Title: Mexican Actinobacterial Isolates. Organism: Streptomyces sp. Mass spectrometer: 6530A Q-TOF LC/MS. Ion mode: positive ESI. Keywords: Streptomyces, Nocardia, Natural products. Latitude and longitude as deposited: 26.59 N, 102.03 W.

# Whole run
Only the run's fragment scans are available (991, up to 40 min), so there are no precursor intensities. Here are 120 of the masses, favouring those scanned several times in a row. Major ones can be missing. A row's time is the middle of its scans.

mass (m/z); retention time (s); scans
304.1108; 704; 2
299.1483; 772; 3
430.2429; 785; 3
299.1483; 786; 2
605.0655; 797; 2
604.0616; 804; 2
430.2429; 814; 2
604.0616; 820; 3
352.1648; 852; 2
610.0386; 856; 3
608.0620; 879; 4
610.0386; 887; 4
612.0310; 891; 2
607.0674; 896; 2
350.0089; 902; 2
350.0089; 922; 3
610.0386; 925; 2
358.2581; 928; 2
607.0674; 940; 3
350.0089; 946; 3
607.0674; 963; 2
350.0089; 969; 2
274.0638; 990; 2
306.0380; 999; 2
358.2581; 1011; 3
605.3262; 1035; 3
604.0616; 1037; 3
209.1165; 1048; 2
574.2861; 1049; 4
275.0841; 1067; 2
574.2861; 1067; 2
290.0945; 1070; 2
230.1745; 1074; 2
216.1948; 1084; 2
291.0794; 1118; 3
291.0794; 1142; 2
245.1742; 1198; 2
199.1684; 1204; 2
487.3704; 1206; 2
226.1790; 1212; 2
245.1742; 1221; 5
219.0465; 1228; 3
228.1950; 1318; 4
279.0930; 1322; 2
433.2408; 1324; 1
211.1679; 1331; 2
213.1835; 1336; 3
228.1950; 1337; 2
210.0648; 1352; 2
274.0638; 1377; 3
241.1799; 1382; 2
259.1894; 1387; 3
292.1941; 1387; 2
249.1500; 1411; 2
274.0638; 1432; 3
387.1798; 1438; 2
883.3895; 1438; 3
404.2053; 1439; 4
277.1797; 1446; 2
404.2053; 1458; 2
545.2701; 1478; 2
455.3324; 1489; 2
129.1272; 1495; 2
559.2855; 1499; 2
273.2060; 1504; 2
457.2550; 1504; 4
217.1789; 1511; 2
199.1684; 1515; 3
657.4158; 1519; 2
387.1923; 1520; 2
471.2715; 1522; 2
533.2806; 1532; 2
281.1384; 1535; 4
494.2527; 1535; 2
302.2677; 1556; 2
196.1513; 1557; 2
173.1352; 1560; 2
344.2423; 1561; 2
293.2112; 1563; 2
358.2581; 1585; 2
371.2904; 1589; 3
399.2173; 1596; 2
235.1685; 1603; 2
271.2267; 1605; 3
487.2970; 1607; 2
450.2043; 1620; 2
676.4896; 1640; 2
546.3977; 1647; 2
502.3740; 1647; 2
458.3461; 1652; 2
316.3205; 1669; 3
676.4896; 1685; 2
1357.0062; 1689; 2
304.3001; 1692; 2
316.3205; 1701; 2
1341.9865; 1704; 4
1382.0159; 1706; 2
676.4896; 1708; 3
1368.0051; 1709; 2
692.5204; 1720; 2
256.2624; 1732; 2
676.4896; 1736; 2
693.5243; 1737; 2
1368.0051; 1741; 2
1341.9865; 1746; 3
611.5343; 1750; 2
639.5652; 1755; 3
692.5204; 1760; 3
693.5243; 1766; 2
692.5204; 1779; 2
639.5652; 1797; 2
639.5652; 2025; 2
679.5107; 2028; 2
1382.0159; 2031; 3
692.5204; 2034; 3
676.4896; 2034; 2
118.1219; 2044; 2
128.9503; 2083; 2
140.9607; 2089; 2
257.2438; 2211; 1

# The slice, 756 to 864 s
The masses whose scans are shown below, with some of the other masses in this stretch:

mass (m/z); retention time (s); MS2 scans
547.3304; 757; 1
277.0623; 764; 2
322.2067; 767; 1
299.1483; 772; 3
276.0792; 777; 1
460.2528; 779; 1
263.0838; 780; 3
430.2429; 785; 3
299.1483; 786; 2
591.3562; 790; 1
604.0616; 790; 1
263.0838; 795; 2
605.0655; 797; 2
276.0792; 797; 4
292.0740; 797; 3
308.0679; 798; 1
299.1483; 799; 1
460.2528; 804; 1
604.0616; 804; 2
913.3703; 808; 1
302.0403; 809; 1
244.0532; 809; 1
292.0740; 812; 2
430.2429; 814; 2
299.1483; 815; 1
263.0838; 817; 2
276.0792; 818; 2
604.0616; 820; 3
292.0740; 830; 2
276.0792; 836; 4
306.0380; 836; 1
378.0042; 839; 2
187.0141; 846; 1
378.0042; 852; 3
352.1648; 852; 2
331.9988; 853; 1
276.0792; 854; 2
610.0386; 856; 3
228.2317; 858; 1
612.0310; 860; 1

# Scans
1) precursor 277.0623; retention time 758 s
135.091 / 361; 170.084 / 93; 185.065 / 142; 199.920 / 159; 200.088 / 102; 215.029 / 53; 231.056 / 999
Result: Losses from the precursor: CH2O2 to 231.056. Tentative formulas, best first: C13H13N2O3S+ 0.32.

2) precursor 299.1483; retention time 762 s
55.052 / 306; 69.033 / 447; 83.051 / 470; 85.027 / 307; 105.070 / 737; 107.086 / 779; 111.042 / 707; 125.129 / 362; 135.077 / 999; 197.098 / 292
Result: Likely formula C15H22O6 ([M+H]+, ion C15H23O6+). This scan alone may not settle the call.
Annotated peaks: 69.033: C4H5O+ | 85.027: C4H5O2+ | 105.070: C8H9+ | 107.086: C8H11+ | 111.042: C6H7O2+

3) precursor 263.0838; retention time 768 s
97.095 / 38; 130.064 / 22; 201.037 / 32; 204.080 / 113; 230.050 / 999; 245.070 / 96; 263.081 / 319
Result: Likely formula C13H14N2O2S ([M+H]+, ion C13H15N2O2S+).
Structure candidates for C13H14N2O2S [M+H]+, most likely first: COc1cc(-c2ccccn2)nc(CO)c1SC: 0.46 | something else: 0.54

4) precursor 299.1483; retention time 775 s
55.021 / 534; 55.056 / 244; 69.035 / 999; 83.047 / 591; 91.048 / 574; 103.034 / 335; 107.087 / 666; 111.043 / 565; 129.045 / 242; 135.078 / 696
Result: Ion formula C15H23O6+; adduct and structure open. This scan alone may not settle the call. Much of the strong signal is not assigned to this ion.

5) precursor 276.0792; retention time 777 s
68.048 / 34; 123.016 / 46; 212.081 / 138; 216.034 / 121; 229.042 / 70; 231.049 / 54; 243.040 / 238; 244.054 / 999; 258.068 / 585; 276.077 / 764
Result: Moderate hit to Collismycin A, COc1cc(-c2ccccn2)nc(C=NO)c1SC; C13H13N3O2S as [M+H]+. The formula is firmer than the structure. (Pyridines and derivatives).
Annotated peaks: 212.081: C12H10N3O+ (loss of CH4OS) | 244.054: C12H10N3OS+ (loss of CH4O) | 258.068: C13H12N3OS+ (loss of H2O) | 276.077: C13H14N3O2S+ precursor

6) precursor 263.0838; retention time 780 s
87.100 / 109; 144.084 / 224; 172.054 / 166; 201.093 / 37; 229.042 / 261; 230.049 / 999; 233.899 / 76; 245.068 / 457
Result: Likely formula C13H14N2O2S ([M+H]+, ion C13H15N2O2S+).
Annotated peaks: 229.042: C12H9N2OS+
Structure candidates for C13H14N2O2S [M+H]+, most likely first: COc1cc(-c2ccccn2)nc(CO)c1SC: 0.46 | something else: 0.54

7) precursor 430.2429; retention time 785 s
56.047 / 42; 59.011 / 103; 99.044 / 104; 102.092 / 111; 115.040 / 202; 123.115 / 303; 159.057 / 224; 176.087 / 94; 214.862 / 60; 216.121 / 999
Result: Tentatively COC(=O)CCC(=O)OCCN1C(C)(C)CC(OC(=O)CCC(=O)OC)CC1(C)C (C21H35NO8, [M+H]+). Class: Carboxylic acids and derivatives.
Annotated peaks: 59.011: C2H3O2+ | 99.044: C5H7O2+ | 102.092: C5H12NO+ | 115.040: C5H7O3+ | 123.115: C9H15+ | 216.121: C10H18NO4+
Structure candidates for C21H35NO8 [M+H]+, most likely first: COC(=O)CCC(=O)OCCN1C(C)(C)CC(OC(=O)CCC(=O)OC)CC1(C)C: 0.64 | CC1(C)CC(OC(=O)CCCC(=O)O)CC(C)(C)N1CCOC(=O)CCCC(=O)O (in silico): 0.03 | something else: 0.33

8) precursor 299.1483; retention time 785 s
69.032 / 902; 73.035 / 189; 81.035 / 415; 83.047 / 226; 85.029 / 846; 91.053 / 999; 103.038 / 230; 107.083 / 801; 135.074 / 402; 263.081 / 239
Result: Likely formula C15H22O6 ([M+H]+, ion C15H23O6+). This scan alone may not settle the call.
Annotated peaks: 69.032: C4H5O+ | 81.035: C5H5O+ | 85.029: C4H5O2+ | 91.053: C7H7+ | 103.038: C4H7O3+

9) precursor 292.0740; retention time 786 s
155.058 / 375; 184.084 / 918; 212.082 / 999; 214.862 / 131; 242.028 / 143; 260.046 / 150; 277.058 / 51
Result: Tentatively Pyrisulfoxin A, COc1cc(-c2ccccn2)nc(C=NO)c1[S+](C)[O-] (C13H13N3O3S, [M+H]+). This scan alone may not settle the call.
Annotated peaks: 212.082: C12H10N3O+ (loss of CH4O2S) | 260.046: C12H10N3O2S+ (loss of CH4O)
Structure candidates for C13H13N3O3S [M+H]+, most likely first: Pyrisulfoxin A, COc1cc(-c2ccccn2)nc(C=NO)c1[S+](C)[O-]: 0.54 | COSc1c(OC)cc(-c2ccccn2)nc1C=NO: 0.04 | something else: 0.42

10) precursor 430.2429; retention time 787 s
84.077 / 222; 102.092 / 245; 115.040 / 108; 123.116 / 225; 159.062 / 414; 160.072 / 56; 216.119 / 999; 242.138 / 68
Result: Ion formula C21H36NO8+; adduct and structure open. This scan alone may not settle the call. Much of the strong signal is not assigned to this ion.

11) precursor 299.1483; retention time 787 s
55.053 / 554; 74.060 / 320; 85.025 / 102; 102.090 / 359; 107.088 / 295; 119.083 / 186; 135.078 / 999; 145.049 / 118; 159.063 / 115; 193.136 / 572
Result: Ion formula C15H23O6+; adduct and structure open. This scan alone may not settle the call. Much of the strong signal is not assigned to this ion.

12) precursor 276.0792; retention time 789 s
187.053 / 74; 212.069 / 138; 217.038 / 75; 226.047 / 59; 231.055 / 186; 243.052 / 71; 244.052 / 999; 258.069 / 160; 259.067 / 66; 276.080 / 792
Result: Likely Collismycin A, COc1cc(-c2ccccn2)nc(C=NO)c1SC (C13H13N3O2S, [M+H]+).
Annotated peaks: 187.053: C7H11N2O2S+ (loss of C6H3N) | 212.069: C13H10NO2+ (loss of H4N2S) | 244.052: C12H10N3OS+ (loss of CH4O) | 258.069: C13H12N3OS+ (loss of H2O) | 276.080: C13H14N3O2S+ precursor
Structure candidates for C13H13N3O2S [M+H]+, most likely first: Collismycin A, COc1cc(-c2ccccn2)nc(C=NO)c1SC: 0.83 | something else: 0.17

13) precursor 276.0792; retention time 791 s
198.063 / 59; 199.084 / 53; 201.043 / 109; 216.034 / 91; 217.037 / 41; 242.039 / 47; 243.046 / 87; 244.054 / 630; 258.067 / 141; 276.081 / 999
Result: Likely Collismycin A, COc1cc(-c2ccccn2)nc(C=NO)c1SC (C13H13N3O2S, [M+H]+). This scan alone may not settle the call.
Annotated peaks: 199.084: C12H11N2O+ (loss of CH3NOS) | 242.039: C12H8N3OS+ | 244.054: C12H10N3OS+ (loss of CH4O) | 258.067: C13H12N3OS+ (loss of H2O) | 276.081: C13H14N3O2S+ precursor
Structure candidates for C13H13N3O2S [M+H]+, most likely first: Collismycin A, COc1cc(-c2ccccn2)nc(C=NO)c1SC: 0.73 | something else: 0.27

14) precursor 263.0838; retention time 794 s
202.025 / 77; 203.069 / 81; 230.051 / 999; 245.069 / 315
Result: Tentatively COc1cc(-c2ccccn2)nc(CO)c1SC (C13H14N2O2S, [M+H]+). This scan alone may not settle the call.
Structure candidates for C13H14N2O2S [M+H]+, most likely first: COc1cc(-c2ccccn2)nc(CO)c1SC: 0.59 | something else: 0.41

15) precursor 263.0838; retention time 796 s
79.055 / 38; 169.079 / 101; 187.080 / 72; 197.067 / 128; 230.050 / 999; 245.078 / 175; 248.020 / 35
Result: Tentatively COc1cc(-c2ccccn2)nc(CO)c1SC (C13H14N2O2S, [M+H]+). This scan alone may not settle the call.
Structure candidates for C13H14N2O2S [M+H]+, most likely first: COc1cc(-c2ccccn2)nc(CO)c1SC: 0.53 | something else: 0.47

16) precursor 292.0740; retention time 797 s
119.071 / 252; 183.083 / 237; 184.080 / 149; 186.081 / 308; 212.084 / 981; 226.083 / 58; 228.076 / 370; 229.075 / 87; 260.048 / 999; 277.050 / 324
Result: [M+H]+ of C13H13N3O3S; a weak lead is Pyrisulfoxin A, COc1cc(-c2ccccn2)nc(C=NO)c1[S+](C)[O-] or something close to it.

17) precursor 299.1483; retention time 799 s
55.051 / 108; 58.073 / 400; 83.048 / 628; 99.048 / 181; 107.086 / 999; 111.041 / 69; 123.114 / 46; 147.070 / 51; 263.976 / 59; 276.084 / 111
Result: Likely formula C15H22O6 ([M+H]+, ion C15H23O6+). This scan alone may not settle the call.
Annotated peaks: 83.048: C5H7O+ | 107.086: C8H11+
Structure candidates for C15H22O6 [M+H]+, most likely first: Cc1ccc(C2OC(CO)C(O)C(C(O)CO)O2)cc1C: 0.16 | Cc1ccc(C2OCC(O)C(C(O)C(O)CO)O2)cc1C: 0.03 | something else: 0.81

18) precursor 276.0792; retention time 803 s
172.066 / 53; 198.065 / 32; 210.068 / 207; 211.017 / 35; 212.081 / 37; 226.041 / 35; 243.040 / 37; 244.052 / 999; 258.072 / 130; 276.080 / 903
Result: C13H13N3O2S, [M+H]+: Collismycin A or an isomer (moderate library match). COc1cc(-c2ccccn2)nc(C=NO)c1SC. Compound class: Organoheterocyclic compounds / Pyridines and derivatives.
Annotated peaks: 212.081: C12H10N3O+ (loss of CH4OS) | 244.052: C12H10N3OS+ (loss of CH4O) | 258.072: C13H12N3OS+ (loss of H2O) | 276.080: C13H14N3O2S+ precursor

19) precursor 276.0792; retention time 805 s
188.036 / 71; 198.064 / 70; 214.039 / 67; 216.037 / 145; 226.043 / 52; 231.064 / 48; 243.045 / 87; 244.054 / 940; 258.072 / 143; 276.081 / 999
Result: [M+H]+ of C13H13N3O2S. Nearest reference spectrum Collismycin A, COc1cc(-c2ccccn2)nc(C=NO)c1SC; the fit is partial, so an isomer is as likely. Compound class: Pyridines and derivatives.
Annotated peaks: 244.054: C12H10N3OS+ (loss of CH4O) | 258.072: C13H12N3OS+ (loss of H2O) | 276.081: C13H14N3O2S+ precursor

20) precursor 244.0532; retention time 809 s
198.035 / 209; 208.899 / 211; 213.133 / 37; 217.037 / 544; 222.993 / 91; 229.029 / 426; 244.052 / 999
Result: Best ion formula, uncertain: C12H10N3OS+. May be an in-source fragment.

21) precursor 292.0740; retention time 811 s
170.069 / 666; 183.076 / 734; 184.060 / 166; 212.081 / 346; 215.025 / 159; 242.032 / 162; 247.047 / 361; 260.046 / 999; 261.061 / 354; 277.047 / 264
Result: Tentatively Pyrisulfoxin A, COc1cc(-c2ccccn2)nc(C=NO)c1[S+](C)[O-] (C13H13N3O3S, [M+H]+). This scan alone may not settle the call.
Annotated peaks: 183.076: C8H11N2O3+ | 212.081: C12H10N3O+ (loss of CH4O2S) | 215.025: C11H7N2OS+ (loss of C2H7NO2) | 260.046: C12H10N3O2S+ (loss of CH4O)
Structure candidates for C13H13N3O3S [M+H]+, most likely first: Pyrisulfoxin A, COc1cc(-c2ccccn2)nc(C=NO)c1[S+](C)[O-]: 0.59 | COSc1c(OC)cc(-c2ccccn2)nc1C=NO: 0.04 | something else: 0.37

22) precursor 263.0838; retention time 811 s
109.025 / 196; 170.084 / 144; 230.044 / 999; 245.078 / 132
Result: Best ion formula, uncertain: C13H15N2O2S+. This scan alone may not settle the call. Much of the strong signal is not assigned to this ion.

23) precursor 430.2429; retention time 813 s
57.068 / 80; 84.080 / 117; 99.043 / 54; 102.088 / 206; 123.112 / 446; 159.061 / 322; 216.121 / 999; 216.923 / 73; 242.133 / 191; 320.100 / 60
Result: Best ion formula, uncertain: C21H36NO8+. This scan alone may not settle the call.

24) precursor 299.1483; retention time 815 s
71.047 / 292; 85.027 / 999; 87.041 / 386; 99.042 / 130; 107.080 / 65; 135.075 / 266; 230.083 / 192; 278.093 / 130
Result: Ion formula C15H23O6+; adduct and structure open. This scan alone may not settle the call. Much of the strong signal is not assigned to this ion.

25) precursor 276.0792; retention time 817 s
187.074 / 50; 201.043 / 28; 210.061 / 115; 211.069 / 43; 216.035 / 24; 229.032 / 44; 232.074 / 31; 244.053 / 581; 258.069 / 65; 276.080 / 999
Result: Tentative: Collismycin A (C13H13N3O2S, [M+H]+), COc1cc(-c2ccccn2)nc(C=NO)c1SC, or a close isomer. Class: Organoheterocyclic compounds > Pyridines and derivatives.
Annotated peaks: 244.053: C12H10N3OS+ (loss of CH4O) | 258.069: C13H12N3OS+ (loss of H2O) | 276.080: C13H14N3O2S+ precursor

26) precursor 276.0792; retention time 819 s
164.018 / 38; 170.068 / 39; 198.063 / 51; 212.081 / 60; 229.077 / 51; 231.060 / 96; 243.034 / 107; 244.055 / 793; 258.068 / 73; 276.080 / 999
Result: C13H13N3O2S, [M+H]+: Collismycin A or an isomer (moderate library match). COc1cc(-c2ccccn2)nc(C=NO)c1SC. Compound class: Organoheterocyclic compounds > Pyridines and derivatives.
Annotated peaks: 212.081: C12H10N3O+ (loss of CH4OS) | 231.060: C12H11N2OS+ (loss of CH3NO) | 244.055: C12H10N3OS+ (loss of CH4O) | 258.068: C13H12N3OS+ (loss of H2O) | 276.080: C13H14N3O2S+ precursor

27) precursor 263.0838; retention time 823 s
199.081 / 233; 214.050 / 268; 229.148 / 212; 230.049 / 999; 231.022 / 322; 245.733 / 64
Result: Likely COc1cc(-c2ccccn2)nc(CO)c1SC (C13H14N2O2S, [M+H]+).

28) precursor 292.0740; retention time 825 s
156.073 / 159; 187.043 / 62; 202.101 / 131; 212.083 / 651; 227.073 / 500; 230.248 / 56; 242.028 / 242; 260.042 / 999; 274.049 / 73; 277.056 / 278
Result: Best ion formula, uncertain: C13H14N3O3S+.

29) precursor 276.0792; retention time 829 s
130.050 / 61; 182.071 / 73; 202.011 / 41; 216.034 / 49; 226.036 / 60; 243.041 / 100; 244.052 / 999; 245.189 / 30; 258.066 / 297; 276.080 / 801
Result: Tentatively Collismycin A, COc1cc(-c2ccccn2)nc(C=NO)c1SC (C13H13N3O2S, [M+H]+). Class: Pyridines and derivatives.
Annotated peaks: 182.071: C11H8N3+ (loss of C2H6O2S) | 244.052: C12H10N3OS+ (loss of CH4O) | 258.066: C13H12N3OS+ (loss of H2O) | 276.080: C13H14N3O2S+ precursor
Structure candidates for C13H13N3O2S [M+H]+, most likely first: Collismycin A, COc1cc(-c2ccccn2)nc(C=NO)c1SC: 0.68 | something else: 0.32

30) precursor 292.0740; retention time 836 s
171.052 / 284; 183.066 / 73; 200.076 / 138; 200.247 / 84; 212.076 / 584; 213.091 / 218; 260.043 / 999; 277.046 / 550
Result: Best ion formula, uncertain: C13H14N3O3S+. This scan alone may not settle the call. Much of the strong signal is not assigned to this ion.

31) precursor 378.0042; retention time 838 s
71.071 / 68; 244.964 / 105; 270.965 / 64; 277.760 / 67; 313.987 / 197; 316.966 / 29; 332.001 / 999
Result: Losses from the precursor: CH2O2 + H2O to 313.987. Tentative formulas, best first: C16H10Cl2N3O4+ 0.15.

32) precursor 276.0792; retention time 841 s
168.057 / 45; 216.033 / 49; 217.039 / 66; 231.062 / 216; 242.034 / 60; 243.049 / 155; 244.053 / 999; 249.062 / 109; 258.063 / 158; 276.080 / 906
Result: Likely Collismycin A, COc1cc(-c2ccccn2)nc(C=NO)c1SC (C13H13N3O2S, [M+H]+). This scan alone may not settle the call.
Annotated peaks: 244.053: C12H10N3OS+ (loss of CH4O) | 276.080: C13H14N3O2S+ precursor
Structure candidates for C13H13N3O2S [M+H]+, most likely first: Collismycin A, COc1cc(-c2ccccn2)nc(C=NO)c1SC: 0.73 | something else: 0.27

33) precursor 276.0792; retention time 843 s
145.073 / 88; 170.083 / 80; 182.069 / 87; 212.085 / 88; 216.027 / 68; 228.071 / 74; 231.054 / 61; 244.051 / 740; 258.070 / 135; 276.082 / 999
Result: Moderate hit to Collismycin A, COc1cc(-c2ccccn2)nc(C=NO)c1SC; C13H13N3O2S as [M+H]+. The formula is firmer than the structure. Compound class: Organoheterocyclic compounds / Pyridines and derivatives.
Annotated peaks: 244.051: C12H10N3OS+ (loss of CH4O) | 258.070: C13H12N3OS+ (loss of H2O) | 276.082: C13H14N3O2S+ precursor

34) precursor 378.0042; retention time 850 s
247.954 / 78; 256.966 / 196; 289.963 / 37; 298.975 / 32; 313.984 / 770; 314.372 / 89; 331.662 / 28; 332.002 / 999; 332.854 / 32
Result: Tentative formulas, best first: C10H8N3O13+ 0.24; C16H10Cl2N3O4+ 0.10.

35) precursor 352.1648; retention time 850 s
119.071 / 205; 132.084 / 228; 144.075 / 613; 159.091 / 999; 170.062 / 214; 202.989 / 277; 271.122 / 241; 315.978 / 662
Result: Best ion formula, uncertain: C20H22N3O3+.
Annotated peaks: 119.071: C5H11O3+ | 144.075: C5H10N3O2+ | 159.091: C10H11N2+ | 271.122: C19H15N2+

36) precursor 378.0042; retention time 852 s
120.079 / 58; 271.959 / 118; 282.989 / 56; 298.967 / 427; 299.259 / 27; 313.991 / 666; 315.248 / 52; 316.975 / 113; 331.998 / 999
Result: Losses from the precursor: CH2O2 to 331.998. Tentative formulas, best first: C16H10Cl2N3O4+ 0.15.

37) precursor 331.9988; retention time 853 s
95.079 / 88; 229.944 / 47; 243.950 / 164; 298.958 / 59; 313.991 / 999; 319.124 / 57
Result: Tentative formulas, best first: C10H10N3O6S2+ 0.12.

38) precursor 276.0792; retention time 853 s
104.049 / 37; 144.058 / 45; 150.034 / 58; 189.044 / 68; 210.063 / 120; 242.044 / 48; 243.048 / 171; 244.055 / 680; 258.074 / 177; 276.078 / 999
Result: Formula C13H13N3O2S, ion [M+H]+. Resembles Collismycin A (COc1cc(-c2ccccn2)nc(C=NO)c1SC) but not peak for peak; possibly an isomer. Class: Pyridines and derivatives.
Annotated peaks: 244.055: C12H10N3OS+ (loss of CH4O) | 276.078: C13H14N3O2S+ precursor

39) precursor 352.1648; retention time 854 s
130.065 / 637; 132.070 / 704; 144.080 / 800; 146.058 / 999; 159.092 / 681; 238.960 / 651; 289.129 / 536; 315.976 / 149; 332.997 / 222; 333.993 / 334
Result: Best ion formula, uncertain: C20H22N3O3+.
Annotated peaks: 130.065: C9H8N+ | 144.080: C10H10N+ | 146.058: C4H8N3O3+ | 159.092: C10H11N2+
Structure candidates for C20H21N3O3 [M+H]+, most likely first: Trp-Phe, NC(Cc1c[nH]c2ccccc12)C(=O)NC(Cc1ccccc1)C(=O)O: 0.17 | H-phe-trp-oh, NC(Cc1ccccc1)C(=O)NC(Cc1c[nH]c2ccccc12)C(=O)O: 0.11 | something else: 0.72

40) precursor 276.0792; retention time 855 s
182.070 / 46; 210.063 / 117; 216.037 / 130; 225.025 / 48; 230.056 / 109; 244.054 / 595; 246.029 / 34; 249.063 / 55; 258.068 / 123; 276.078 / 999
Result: Likely Collismycin A, COc1cc(-c2ccccn2)nc(C=NO)c1SC (C13H13N3O2S, [M+H]+). Class: Pyridines and derivatives.
Annotated peaks: 182.070: C11H8N3+ (loss of C2H6O2S) | 244.054: C12H10N3OS+ (loss of CH4O) | 258.068: C13H12N3OS+ (loss of H2O) | 276.078: C13H14N3O2S+ precursor
Structure candidates for C13H13N3O2S [M+H]+, most likely first: Collismycin A, COc1cc(-c2ccccn2)nc(C=NO)c1SC: 0.80 | something else: 0.20

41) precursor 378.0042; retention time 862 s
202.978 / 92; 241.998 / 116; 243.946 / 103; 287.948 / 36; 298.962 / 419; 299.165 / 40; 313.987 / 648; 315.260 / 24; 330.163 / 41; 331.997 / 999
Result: Losses from the precursor: CH2O2 to 331.997, CH2O2 + H2O to 313.987. Tentative formulas, best first: C16H10Cl2N3O4+ 0.15.

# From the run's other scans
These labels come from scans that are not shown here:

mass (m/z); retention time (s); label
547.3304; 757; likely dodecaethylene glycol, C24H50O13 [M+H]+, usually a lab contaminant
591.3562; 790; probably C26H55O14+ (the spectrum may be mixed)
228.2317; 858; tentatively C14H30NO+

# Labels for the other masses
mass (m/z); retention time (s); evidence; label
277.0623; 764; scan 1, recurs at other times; unknown (perhaps background, or a peak's tail)
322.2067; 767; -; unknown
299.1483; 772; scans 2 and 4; probably C15H22O6 [M+H]+
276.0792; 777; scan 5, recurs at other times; tentatively Collismycin A or an isomer, C13H13N3O2S [M+H]+ (perhaps background, or a peak's tail)
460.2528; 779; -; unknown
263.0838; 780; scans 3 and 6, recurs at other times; probably C13H14N2O2S [M+H]+ (perhaps background, or a peak's tail)
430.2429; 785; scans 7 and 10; tentatively COC(=O)CCC(=O)OCCN1C(C)(C)CC(OC(=O)CCC(=O)OC)CC1(C)C, C21H35NO8 [M+H]+, usually a lab contaminant
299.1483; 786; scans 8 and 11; probably C15H22O6 [M+H]+
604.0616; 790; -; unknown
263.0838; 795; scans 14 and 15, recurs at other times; tentatively COc1cc(-c2ccccn2)nc(CO)c1SC, C13H14N2O2S [M+H]+ (perhaps background, or a peak's tail)
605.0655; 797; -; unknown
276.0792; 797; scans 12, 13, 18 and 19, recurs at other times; likely Collismycin A, C13H13N3O2S [M+H]+ (perhaps background, or a peak's tail)
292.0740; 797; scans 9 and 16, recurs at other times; tentatively Pyrisulfoxin A, C13H13N3O3S [M+H]+ (perhaps background, or a peak's tail)
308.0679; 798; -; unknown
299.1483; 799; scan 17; probably C15H22O6 [M+H]+
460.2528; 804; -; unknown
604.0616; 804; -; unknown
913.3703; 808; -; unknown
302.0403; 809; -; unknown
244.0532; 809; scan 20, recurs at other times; tentatively C12H10N3OS+ (perhaps background, or a peak's tail)
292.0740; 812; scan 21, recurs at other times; tentatively Pyrisulfoxin A, C13H13N3O3S [M+H]+ (perhaps background, or a peak's tail)
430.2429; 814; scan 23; tentatively C21H36NO8+
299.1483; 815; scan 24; probably C15H23O6+ (the spectrum may be mixed)
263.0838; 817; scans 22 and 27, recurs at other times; likely COc1cc(-c2ccccn2)nc(CO)c1SC, C13H14N2O2S [M+H]+ (perhaps background, or a peak's tail)
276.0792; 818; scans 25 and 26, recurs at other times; tentatively Collismycin A or an isomer, C13H13N3O2S [M+H]+ (perhaps background, or a peak's tail)
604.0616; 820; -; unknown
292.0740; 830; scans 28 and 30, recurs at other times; tentatively C13H14N3O3S+ (perhaps background, or a peak's tail)
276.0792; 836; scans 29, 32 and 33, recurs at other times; likely Collismycin A, C13H13N3O2S [M+H]+ (perhaps background, or a peak's tail)
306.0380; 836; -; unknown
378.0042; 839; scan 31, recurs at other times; unknown (perhaps background, or a peak's tail)
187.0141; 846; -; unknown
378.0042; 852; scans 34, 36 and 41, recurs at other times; unknown (perhaps background, or a peak's tail)
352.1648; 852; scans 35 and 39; tentatively C20H22N3O3+
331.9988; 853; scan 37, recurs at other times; unknown (perhaps background, or a peak's tail)
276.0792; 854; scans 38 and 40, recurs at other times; likely Collismycin A, C13H13N3O2S [M+H]+ (perhaps background, or a peak's tail)
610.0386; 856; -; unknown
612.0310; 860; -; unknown